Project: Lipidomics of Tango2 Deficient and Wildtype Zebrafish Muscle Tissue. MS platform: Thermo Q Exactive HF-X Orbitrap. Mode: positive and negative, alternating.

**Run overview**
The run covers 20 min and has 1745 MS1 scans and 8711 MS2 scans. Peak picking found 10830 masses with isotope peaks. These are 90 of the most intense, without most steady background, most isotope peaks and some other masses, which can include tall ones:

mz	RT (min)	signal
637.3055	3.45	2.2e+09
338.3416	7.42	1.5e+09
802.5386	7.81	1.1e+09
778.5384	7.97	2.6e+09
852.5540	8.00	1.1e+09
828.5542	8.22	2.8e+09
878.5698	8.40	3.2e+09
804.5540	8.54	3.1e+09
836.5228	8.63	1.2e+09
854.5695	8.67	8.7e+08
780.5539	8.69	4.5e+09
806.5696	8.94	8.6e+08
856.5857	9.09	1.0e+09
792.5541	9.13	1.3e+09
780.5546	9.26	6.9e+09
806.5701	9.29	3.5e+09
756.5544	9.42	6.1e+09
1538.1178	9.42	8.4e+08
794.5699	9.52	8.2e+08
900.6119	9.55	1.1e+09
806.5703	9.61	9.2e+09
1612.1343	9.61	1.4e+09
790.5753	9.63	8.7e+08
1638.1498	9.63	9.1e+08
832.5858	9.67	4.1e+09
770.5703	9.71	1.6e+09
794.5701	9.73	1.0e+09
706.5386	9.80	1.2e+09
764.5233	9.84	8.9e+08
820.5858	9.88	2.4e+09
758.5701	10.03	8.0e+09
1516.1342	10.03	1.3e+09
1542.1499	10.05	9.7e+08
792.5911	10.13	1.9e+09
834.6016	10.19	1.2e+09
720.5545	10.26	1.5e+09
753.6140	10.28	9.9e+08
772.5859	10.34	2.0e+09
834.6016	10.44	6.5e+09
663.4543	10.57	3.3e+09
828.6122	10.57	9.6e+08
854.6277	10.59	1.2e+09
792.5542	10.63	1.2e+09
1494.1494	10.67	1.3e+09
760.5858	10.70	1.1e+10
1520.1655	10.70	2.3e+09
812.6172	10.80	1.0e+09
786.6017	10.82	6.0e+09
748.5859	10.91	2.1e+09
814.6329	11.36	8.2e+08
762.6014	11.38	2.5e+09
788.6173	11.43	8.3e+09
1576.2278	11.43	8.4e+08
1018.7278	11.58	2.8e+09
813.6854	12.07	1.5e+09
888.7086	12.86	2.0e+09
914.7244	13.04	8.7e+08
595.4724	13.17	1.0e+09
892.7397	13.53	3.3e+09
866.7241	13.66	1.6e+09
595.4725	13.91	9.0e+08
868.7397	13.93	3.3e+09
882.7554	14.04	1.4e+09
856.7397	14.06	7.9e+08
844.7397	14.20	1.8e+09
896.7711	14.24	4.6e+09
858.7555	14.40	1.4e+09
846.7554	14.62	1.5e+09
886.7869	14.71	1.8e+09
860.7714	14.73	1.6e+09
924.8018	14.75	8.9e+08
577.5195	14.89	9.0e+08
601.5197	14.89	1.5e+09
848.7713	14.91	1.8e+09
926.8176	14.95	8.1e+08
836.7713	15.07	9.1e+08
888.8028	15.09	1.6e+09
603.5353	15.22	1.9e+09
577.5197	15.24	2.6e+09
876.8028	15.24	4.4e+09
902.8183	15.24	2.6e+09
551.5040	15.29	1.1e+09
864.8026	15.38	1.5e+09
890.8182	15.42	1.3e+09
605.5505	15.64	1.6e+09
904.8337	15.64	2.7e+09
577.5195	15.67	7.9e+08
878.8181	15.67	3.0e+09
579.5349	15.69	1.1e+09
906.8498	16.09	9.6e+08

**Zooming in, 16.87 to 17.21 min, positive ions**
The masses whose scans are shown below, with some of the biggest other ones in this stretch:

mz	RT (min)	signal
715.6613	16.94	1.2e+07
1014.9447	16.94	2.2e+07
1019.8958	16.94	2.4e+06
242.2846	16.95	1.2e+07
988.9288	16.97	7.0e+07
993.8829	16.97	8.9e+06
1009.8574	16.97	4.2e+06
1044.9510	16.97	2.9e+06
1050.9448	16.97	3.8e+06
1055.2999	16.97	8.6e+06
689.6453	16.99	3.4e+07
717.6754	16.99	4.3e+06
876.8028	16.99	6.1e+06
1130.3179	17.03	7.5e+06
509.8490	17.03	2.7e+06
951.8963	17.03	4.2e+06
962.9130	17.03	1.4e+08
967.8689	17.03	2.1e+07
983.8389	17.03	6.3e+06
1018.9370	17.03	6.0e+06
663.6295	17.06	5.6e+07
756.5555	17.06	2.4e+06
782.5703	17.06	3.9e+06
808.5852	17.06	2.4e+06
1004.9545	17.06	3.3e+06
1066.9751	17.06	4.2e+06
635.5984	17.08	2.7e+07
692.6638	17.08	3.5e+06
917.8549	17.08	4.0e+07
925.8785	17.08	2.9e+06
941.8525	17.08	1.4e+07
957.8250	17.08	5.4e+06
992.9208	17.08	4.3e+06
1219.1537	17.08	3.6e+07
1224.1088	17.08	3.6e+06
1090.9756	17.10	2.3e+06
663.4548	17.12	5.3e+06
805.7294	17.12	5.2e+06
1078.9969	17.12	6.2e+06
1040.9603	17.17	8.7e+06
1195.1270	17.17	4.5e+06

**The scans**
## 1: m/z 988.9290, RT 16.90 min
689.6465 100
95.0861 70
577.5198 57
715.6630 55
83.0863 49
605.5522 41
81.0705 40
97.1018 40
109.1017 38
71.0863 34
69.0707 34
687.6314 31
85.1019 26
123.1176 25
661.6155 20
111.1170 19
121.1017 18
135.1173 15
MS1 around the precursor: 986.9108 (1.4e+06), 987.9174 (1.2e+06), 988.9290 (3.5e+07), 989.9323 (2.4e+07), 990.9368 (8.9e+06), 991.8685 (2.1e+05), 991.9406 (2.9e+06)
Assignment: [M+NH4]+ of TG 60:2, C63H118O6 (rule-based lipid annotation). Sum composition; the individual chains are not resolved.
Assigned peaks: 715.6630 C47H87O4+ | 689.6465 C45H85O4+ | 687.6314 C45H83O4+ | 661.6155 C43H81O4+ | 605.5522 C39H73O4+ | 577.5198 C37H69O4+ | 135.1173 C10H15+ | 123.1176 C9H15+ | 121.1017 C9H13+ | 111.1170 C8H15+ | 109.1017 C8H13+ | 97.1018 C7H13+ | 95.0861 C7H11+ | 85.1019 C6H13+ | 83.0863 C6H11+ | 81.0705 C6H9+ | 71.0863 C5H11+ | 69.0707 C5H9+

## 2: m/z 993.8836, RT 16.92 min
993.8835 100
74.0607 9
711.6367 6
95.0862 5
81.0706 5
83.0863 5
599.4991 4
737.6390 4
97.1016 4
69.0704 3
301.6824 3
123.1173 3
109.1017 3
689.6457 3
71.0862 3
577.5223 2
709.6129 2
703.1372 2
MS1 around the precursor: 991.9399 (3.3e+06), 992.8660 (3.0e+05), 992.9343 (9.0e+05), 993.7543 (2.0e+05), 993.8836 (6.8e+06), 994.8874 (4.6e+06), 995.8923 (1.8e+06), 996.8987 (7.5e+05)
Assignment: Comes out with scan 1, and together they fit one molecule, C63H118O6, as [M+NH4]+ there and [M+Na]+ here. So this ion is probably C63H118NaO6+.
Assigned peaks: 993.8835 C63H118NaO6+ (precursor) | 709.6129 C45H82NaO4+ | 577.5223 C37H69O4+ | 123.1173 C9H15+ | 109.1017 C8H13+ | 97.1016 C7H13+ | 95.0862 C7H11+ | 83.0863 C6H11+ | 81.0706 C6H9+ | 71.0862 C5H11+ | 69.0704 C5H9+

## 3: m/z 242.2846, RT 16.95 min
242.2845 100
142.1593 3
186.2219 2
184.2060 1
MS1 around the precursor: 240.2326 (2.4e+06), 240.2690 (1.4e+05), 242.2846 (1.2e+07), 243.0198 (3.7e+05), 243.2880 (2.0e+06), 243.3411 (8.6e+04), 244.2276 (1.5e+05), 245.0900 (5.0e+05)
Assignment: [M]+ of C16H36N; probably Tetrabutylammonium, CCCC[N+](CCCC)(CCCC)CCCC or a near isomer. (p = 0.88).
Structure candidates for C16H36N [M]+, most likely first: Tetrabutylammonium, CCCC[N+](CCCC)(CCCC)CCCC 48% | not listed 52%
Assigned peaks: 242.2845 C16H36N+ (precursor) | 186.2219 C12H28N+ (C4H8 lost) | 184.2060 C12H26N+ (C4H10 lost) | 142.1593 C9H20N+ (C7H16 lost)

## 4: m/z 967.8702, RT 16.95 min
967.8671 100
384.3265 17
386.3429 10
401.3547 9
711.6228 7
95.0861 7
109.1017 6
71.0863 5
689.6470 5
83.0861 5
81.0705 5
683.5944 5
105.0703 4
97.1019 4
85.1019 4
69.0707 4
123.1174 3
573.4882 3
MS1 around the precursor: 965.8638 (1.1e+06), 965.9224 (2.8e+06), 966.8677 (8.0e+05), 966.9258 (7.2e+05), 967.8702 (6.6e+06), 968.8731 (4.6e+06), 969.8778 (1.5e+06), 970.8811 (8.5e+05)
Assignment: Best ion formula, uncertain: C61H116NaO6+. (p = 0.88).
Assigned peaks: 967.8671 C61H116NaO6+ (precursor) | 123.1174 C9H15+ | 109.1017 C8H13+ | 105.0703 C8H9+ | 97.1019 C7H13+ | 95.0861 C7H11+ | 85.1019 C6H13+ | 83.0861 C6H11+ | 81.0705 C6H9+ | 71.0863 C5H11+ | 69.0707 C5H9+

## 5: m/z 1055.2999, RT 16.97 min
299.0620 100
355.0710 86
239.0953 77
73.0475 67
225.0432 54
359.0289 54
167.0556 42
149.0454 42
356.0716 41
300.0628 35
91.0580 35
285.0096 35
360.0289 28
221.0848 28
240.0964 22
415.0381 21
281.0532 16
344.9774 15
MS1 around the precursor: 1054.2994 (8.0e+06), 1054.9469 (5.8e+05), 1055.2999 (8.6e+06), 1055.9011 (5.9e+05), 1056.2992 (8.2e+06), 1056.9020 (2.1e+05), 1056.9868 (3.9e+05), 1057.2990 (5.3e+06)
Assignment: By mass alone: 149.0454 C5H9O5+.

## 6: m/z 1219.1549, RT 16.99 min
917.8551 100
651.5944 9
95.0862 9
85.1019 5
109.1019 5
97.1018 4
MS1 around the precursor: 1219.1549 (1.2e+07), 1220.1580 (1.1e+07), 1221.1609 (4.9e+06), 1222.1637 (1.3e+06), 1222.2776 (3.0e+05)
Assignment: Best ion formula, uncertain: C77H152NO8+. (p = 0.65).
Structure candidates for C77H148O8 [M+NH4]+, most likely first: CCCCCCCCCCCCCCCCCC(=O)OCC(COC(=O)CCCCCCCCCCCCCCCCC)(COC(=O)CCCCCCCCCCCCCCCCC)COC(=O)CCCCCCCCCCCCCCCCC 38% | CC(C)CCCCCCCCCCCCCCC(=O)OCC(COC(=O)CCCCCCCCCCCCCCC(C)C)(COC(=O)CCCCCCCCCCCCCCC(C)C)COC(=O)CCCCCCCCCCCCCCC(C)C 10% | CCCCCCCCCCCCCCCC(C)C(=O)OCC(COC(=O)C(C)CCCCCCCCCCCCCCC)(COC(=O)C(C)CCCCCCCCCCCCCCC)COC(=O)C(C)CCCCCCCCCCCCCCC 3% | not listed 49%
Assigned peaks: 917.8551 C59H113O6+ | 109.1019 C8H13+ | 97.1018 C7H13+ | 95.0862 C7H11+ | 85.1019 C6H13+

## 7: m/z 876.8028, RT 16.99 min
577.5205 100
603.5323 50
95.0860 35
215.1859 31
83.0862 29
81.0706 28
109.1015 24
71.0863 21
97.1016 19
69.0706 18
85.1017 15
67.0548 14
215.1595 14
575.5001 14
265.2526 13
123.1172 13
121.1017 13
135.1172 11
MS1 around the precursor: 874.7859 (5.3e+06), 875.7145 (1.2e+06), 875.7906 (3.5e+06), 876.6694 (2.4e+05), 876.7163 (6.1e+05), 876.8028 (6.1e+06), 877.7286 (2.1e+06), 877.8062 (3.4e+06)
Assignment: Likely formula C55H102O6 ([M+NH4]+, ion C55H106NO6+). (p = 0.99).
Assigned peaks: 577.5205 C37H69O4+ | 135.1172 C10H15+ | 123.1172 C9H15+ | 121.1017 C9H13+ | 109.1015 C8H13+ | 97.1016 C7H13+ | 95.0860 C7H11+ | 85.1017 C6H13+ | 83.0862 C6H11+ | 81.0706 C6H9+ | 71.0863 C5H11+ | 69.0706 C5H9+ | 67.0548 C5H7+

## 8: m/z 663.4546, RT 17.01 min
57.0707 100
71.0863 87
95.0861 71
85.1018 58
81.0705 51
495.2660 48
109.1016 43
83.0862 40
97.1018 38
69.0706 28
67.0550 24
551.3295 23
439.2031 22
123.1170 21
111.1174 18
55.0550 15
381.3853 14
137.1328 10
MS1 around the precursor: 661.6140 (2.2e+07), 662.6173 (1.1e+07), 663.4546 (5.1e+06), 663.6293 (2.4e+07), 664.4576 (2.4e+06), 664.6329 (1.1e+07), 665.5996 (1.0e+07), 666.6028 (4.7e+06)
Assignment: [M+H]+ of C42H63O4P; a weak lead is Tris(2,4-di-tert-butylphenyl)phosphate, CC(C)(C)c1ccc(OP(=O)(Oc2ccc(C(C)(C)C)cc2C(C)(C)C)Oc2ccc(C(C)(C)C)cc2C(C)(C)C)c(C(C)(C)C)c1 or something close to it. (p = 0.51) The spectrum may be mixed.
Structure candidates for C42H63O4P [M+H]+, most likely first: Tris(2,4-di-tert-butylphenyl)phosphate, CC(C)(C)c1ccc(OP(=O)(Oc2ccc(C(C)(C)C)cc2C(C)(C)C)Oc2ccc(C(C)(C)C)cc2C(C)(C)C)c(C(C)(C)C)c1 18% | tris(3,5-ditert-butylphenyl) phosphate, CC(C)(C)c1cc(OP(=O)(Oc2cc(C(C)(C)C)cc(C(C)(C)C)c2)Oc2cc(C(C)(C)C)cc(C(C)(C)C)c2)cc(C(C)(C)C)c1 4% | not listed 78%
Assigned peaks: 551.3295 C34H48O4P+ (C8H16 lost) | 137.1328 C10H17+ | 123.1170 C9H15+ | 111.1174 C8H15+ | 109.1016 C8H13+ | 97.1018 C7H13+ | 95.0861 C7H11+ | 85.1018 C6H13+ | 83.0862 C6H11+ | 81.0705 C6H9+ | 71.0863 C5H11+ | 69.0706 C5H9+ | 67.0550 C5H7+ | 57.0707 C4H9+ | 55.0550 C4H7+

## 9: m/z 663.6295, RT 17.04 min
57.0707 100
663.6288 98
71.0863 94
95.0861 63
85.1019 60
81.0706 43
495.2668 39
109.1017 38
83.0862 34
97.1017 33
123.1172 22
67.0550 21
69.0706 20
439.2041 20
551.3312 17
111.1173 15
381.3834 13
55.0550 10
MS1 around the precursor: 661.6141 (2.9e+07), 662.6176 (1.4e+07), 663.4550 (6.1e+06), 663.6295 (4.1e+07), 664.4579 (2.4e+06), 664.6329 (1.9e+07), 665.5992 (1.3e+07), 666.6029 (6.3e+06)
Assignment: Best ion formula, uncertain: C43H83O4+. (p = 0.74).
Assigned peaks: 663.6288 C43H83O4+ (precursor) | 123.1172 C9H15+ | 111.1173 C8H15+ | 109.1017 C8H13+ | 97.1017 C7H13+ | 95.0861 C7H11+ | 85.1019 C6H13+ | 83.0862 C6H11+ | 81.0706 C6H9+ | 71.0863 C5H11+ | 69.0706 C5H9+ | 67.0550 C5H7+ | 57.0707 C4H9+ | 55.0550 C4H7+

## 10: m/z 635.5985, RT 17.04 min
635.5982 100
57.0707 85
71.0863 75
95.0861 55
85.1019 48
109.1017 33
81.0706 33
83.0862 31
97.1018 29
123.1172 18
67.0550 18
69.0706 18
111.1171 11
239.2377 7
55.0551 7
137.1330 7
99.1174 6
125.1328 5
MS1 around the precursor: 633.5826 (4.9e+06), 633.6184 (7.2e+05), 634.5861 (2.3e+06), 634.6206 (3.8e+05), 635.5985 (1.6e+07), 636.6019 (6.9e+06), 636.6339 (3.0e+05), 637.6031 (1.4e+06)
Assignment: Best ion formula, uncertain: C41H79O4+. (p = 0.84). Likely class: Glycerolipids.
Assigned peaks: 635.5982 C41H79O4+ (precursor) | 239.2377 C16H31O+ | 137.1330 C10H17+ | 125.1328 C9H17+ | 123.1172 C9H15+ | 111.1171 C8H15+ | 109.1017 C8H13+ | 99.1174 C7H15+ | 97.1018 C7H13+ | 95.0861 C7H11+ | 85.1019 C6H13+ | 83.0862 C6H11+ | 81.0706 C6H9+ | 71.0863 C5H11+ | 69.0706 C5H9+ | 67.0550 C5H7+ | 57.0707 C4H9+ | 55.0551 C4H7+

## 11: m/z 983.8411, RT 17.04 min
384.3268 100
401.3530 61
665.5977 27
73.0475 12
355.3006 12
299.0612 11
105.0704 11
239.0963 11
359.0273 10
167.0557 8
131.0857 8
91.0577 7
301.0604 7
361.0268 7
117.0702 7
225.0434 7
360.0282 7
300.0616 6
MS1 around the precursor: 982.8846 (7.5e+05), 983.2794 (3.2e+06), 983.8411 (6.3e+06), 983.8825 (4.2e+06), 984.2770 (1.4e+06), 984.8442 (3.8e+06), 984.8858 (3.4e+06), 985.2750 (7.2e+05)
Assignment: Comes out with scan 4, and the two masses fit one molecule, C61H116O6, as [M+Na]+ there and [M+K]+ here. That would make the ion C61H116KO6+.

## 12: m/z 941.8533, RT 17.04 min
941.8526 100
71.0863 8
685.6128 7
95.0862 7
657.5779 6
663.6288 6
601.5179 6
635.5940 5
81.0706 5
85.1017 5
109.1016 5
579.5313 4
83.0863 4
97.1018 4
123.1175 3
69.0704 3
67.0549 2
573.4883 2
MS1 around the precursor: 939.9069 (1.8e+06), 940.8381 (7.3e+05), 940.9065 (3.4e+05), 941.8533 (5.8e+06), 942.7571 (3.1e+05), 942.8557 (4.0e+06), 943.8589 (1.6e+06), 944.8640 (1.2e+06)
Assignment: Best ion formula, uncertain: C59H114NaO6+.
Assigned peaks: 941.8526 C59H114NaO6+ (precursor) | 685.6128 C43H82NaO4+ | 663.6288 C41H84NaO4+ | 601.5179 C37H70NaO4+ | 573.4883 C35H66NaO4+ | 123.1175 C9H15+ | 109.1016 C8H13+ | 97.1018 C7H13+ | 95.0862 C7H11+ | 85.1017 C6H13+ | 83.0863 C6H11+ | 81.0706 C6H9+ | 71.0863 C5H11+ | 69.0704 C5H9+ | 67.0549 C5H7+

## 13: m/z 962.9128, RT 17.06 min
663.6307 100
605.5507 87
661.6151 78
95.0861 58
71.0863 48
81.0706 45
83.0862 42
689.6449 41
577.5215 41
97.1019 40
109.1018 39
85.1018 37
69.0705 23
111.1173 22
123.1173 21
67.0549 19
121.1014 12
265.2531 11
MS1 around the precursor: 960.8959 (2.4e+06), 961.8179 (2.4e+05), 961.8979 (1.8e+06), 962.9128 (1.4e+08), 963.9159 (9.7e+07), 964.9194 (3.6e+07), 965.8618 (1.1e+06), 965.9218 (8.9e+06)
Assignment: Appears at about the same time as scan 4, and together they fit one molecule, C61H116O6, as [M+Na]+ there and [M+NH4]+ here. Lipid: TG 58:1 (C61H116O6, [M+NH4]+). Only the total of carbons and double bonds is known.
Assigned peaks: 689.6449 C45H85O4+ | 663.6307 C43H83O4+ | 661.6151 C43H81O4+ | 577.5215 C37H69O4+ | 265.2531 C18H33O+ | 123.1173 C9H15+ | 121.1014 C9H13+ | 111.1173 C8H15+ | 109.1018 C8H13+ | 97.1019 C7H13+ | 95.0861 C7H11+ | 85.1018 C6H13+ | 83.0862 C6H11+ | 81.0706 C6H9+ | 71.0863 C5H11+ | 69.0705 C5H9+ | 67.0549 C5H7+

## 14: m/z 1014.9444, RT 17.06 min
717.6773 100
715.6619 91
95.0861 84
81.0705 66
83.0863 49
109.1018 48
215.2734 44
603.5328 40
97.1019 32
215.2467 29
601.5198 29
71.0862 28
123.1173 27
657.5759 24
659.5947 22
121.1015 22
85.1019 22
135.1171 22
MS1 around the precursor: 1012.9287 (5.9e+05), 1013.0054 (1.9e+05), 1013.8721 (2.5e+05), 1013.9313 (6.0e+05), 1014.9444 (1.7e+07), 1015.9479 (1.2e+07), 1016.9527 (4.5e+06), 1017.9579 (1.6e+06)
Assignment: Level 3: TG 62:3 | C65H120O6 | [M+NH4]+.
Assigned peaks: 717.6773 C47H89O4+ | 715.6619 C47H87O4+ | 601.5198 C39H69O4+ | 135.1171 C10H15+ | 123.1173 C9H15+ | 121.1015 C9H13+ | 109.1018 C8H13+ | 97.1019 C7H13+ | 95.0861 C7H11+ | 85.1019 C6H13+ | 83.0863 C6H11+ | 81.0705 C6H9+ | 71.0862 C5H11+

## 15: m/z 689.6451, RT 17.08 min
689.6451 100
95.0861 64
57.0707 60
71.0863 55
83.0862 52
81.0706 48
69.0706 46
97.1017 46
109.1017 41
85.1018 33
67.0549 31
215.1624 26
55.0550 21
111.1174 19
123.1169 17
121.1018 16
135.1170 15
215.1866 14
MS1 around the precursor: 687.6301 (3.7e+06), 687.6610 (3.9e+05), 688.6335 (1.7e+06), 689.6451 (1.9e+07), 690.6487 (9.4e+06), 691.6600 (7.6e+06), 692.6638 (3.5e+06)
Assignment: Elutes with scan 1, which has this ion among its fragments, so it may be a piece broken off in the ion source. Going by this scan only: Best ion formula, uncertain: C45H85O4+.
Assigned peaks: 689.6451 C45H85O4+ (precursor) | 135.1170 C10H15+ | 123.1169 C9H15+ | 121.1018 C9H13+ | 111.1174 C8H15+ | 109.1017 C8H13+ | 97.1017 C7H13+ | 95.0861 C7H11+ | 85.1018 C6H13+ | 83.0862 C6H11+ | 81.0706 C6H9+ | 71.0863 C5H11+ | 69.0706 C5H9+ | 67.0549 C5H7+ | 57.0707 C4H9+ | 55.0550 C4H7+

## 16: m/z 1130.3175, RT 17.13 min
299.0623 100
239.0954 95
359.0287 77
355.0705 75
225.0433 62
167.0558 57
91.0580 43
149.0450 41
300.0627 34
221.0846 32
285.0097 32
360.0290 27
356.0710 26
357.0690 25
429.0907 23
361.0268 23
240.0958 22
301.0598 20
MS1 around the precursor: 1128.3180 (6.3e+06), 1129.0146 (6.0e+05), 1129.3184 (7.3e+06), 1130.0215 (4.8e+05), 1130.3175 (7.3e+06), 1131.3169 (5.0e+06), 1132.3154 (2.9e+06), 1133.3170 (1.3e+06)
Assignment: By mass alone: 149.0450 C5H9O5+.

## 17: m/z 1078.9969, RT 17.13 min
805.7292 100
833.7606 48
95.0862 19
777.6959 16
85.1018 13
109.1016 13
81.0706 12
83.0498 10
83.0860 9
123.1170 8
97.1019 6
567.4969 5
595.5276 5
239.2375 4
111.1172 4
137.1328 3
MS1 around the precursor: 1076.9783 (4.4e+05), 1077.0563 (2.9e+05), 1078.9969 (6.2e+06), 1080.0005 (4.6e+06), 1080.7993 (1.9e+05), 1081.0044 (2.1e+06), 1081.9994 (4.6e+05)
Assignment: By mass alone: 123.1170 C9H15+, 109.1016 C8H13+, 97.1019 C7H13+, 95.0862 C7H11+, 85.1018 C6H13+, 83.0860 C6H11+, 83.0498 C5H7O+, 81.0706 C6H9+.

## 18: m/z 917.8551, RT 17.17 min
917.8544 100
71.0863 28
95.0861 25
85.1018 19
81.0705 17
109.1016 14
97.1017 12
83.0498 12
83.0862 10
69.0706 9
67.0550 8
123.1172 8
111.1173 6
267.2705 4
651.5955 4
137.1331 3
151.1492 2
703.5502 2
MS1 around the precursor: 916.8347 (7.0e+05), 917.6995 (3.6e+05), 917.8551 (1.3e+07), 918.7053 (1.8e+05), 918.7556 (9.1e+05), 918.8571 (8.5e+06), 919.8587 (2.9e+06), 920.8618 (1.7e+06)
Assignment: Comes out with scan 6, which has this ion among its fragments, so it may be a piece formed before the scan. From this scan alone: Best ion formula, uncertain: C59H113O6+.
Assigned peaks: 917.8544 C59H113O6+ (precursor) | 651.5955 C41H79O5+ | 151.1492 C11H19+ | 137.1331 C10H17+ | 123.1172 C9H15+ | 111.1173 C8H15+ | 109.1016 C8H13+ | 97.1017 C7H13+ | 95.0861 C7H11+ | 85.1018 C6H13+ | 83.0862 C6H11+ | 83.0498 C5H7O+ | 81.0705 C6H9+ | 71.0863 C5H11+ | 69.0706 C5H9+ | 67.0550 C5H7+

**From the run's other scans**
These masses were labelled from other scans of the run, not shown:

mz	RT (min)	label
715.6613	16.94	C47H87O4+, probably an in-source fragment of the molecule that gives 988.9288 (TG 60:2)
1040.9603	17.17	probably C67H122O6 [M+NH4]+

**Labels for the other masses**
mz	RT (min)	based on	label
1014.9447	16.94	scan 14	TG 62:3, C65H120O6 [M+NH4]+
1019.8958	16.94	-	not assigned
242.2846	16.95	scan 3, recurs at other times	likely Tetrabutylammonium or an isomer, C16H36N [M]+, usually a lab contaminant (perhaps background, or a peak's tail)
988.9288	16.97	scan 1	TG 60:2, C63H118O6 [M+NH4]+
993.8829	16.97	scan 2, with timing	probably [M+Na]+ of the molecule that gives 988.9288 (TG 60:2)
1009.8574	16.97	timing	probably [M+K]+ of the molecule that gives 988.9288 (TG 60:2)
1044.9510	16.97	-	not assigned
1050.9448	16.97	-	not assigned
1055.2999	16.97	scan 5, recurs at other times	not assigned (perhaps background, or a peak's tail)
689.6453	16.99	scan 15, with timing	C45H85O4+, probably an in-source fragment of the molecule that gives 988.9288 (TG 60:2)
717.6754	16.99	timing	probably an in-source fragment of the molecule that gives 1014.9447 (TG 62:3)
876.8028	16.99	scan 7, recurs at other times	probably C55H102O6 [M+NH4]+ (perhaps background, or a peak's tail)
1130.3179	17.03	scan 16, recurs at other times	not assigned (perhaps background, or a peak's tail)
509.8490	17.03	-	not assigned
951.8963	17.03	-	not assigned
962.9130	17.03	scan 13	TG 58:1, C61H116O6 [M+NH4]+
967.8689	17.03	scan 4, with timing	probably [M+Na]+ of the molecule that gives 962.9130 (TG 58:1)
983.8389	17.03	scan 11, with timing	probably [M+K]+ of the molecule that gives 962.9130 (TG 58:1)
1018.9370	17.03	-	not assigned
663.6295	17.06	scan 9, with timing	C43H83O4+, probably an in-source fragment of the molecule that gives 962.9130 (TG 58:1)
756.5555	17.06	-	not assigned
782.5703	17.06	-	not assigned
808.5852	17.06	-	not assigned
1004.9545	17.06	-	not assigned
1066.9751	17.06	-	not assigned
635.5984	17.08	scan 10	tentatively C41H79O4+
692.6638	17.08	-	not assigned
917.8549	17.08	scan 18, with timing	C59H113O6+, probably an in-source fragment of the molecule that gives 1219.1537 (tentatively C77H152NO8+)
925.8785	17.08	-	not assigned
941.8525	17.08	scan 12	tentatively C59H114NaO6+
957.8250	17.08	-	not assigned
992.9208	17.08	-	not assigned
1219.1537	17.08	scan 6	tentatively C77H152NO8+
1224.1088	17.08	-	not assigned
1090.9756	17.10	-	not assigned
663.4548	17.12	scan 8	tentatively Tris(2,4-di-tert-butylphenyl)phosphate or an isomer, C42H63O4P [M+H]+ (the spectrum may be mixed), usually a lab contaminant
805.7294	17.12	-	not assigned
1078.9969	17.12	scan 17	not assigned
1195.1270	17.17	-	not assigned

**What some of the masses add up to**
- At 16.94 min, 2 masses probably come from one molecule, TG 62:3 (C65H120O6): 1014.9447 [M+NH4]+ and 717.6754 fragment.
- At 16.97 min, 5 masses probably come from one molecule, TG 60:2 (C63H118O6): 988.9288 [M+NH4]+, 993.8829 [M+Na]+, 1009.8574 [M+K]+, 689.6453 fragment and 715.6613 fragment.
- At 17.03 min, 4 masses probably come from one molecule, TG 58:1 (C61H116O6): 962.9130 [M+NH4]+, 967.8689 [M+Na]+, 983.8389 [M+K]+ and 663.6295 fragment.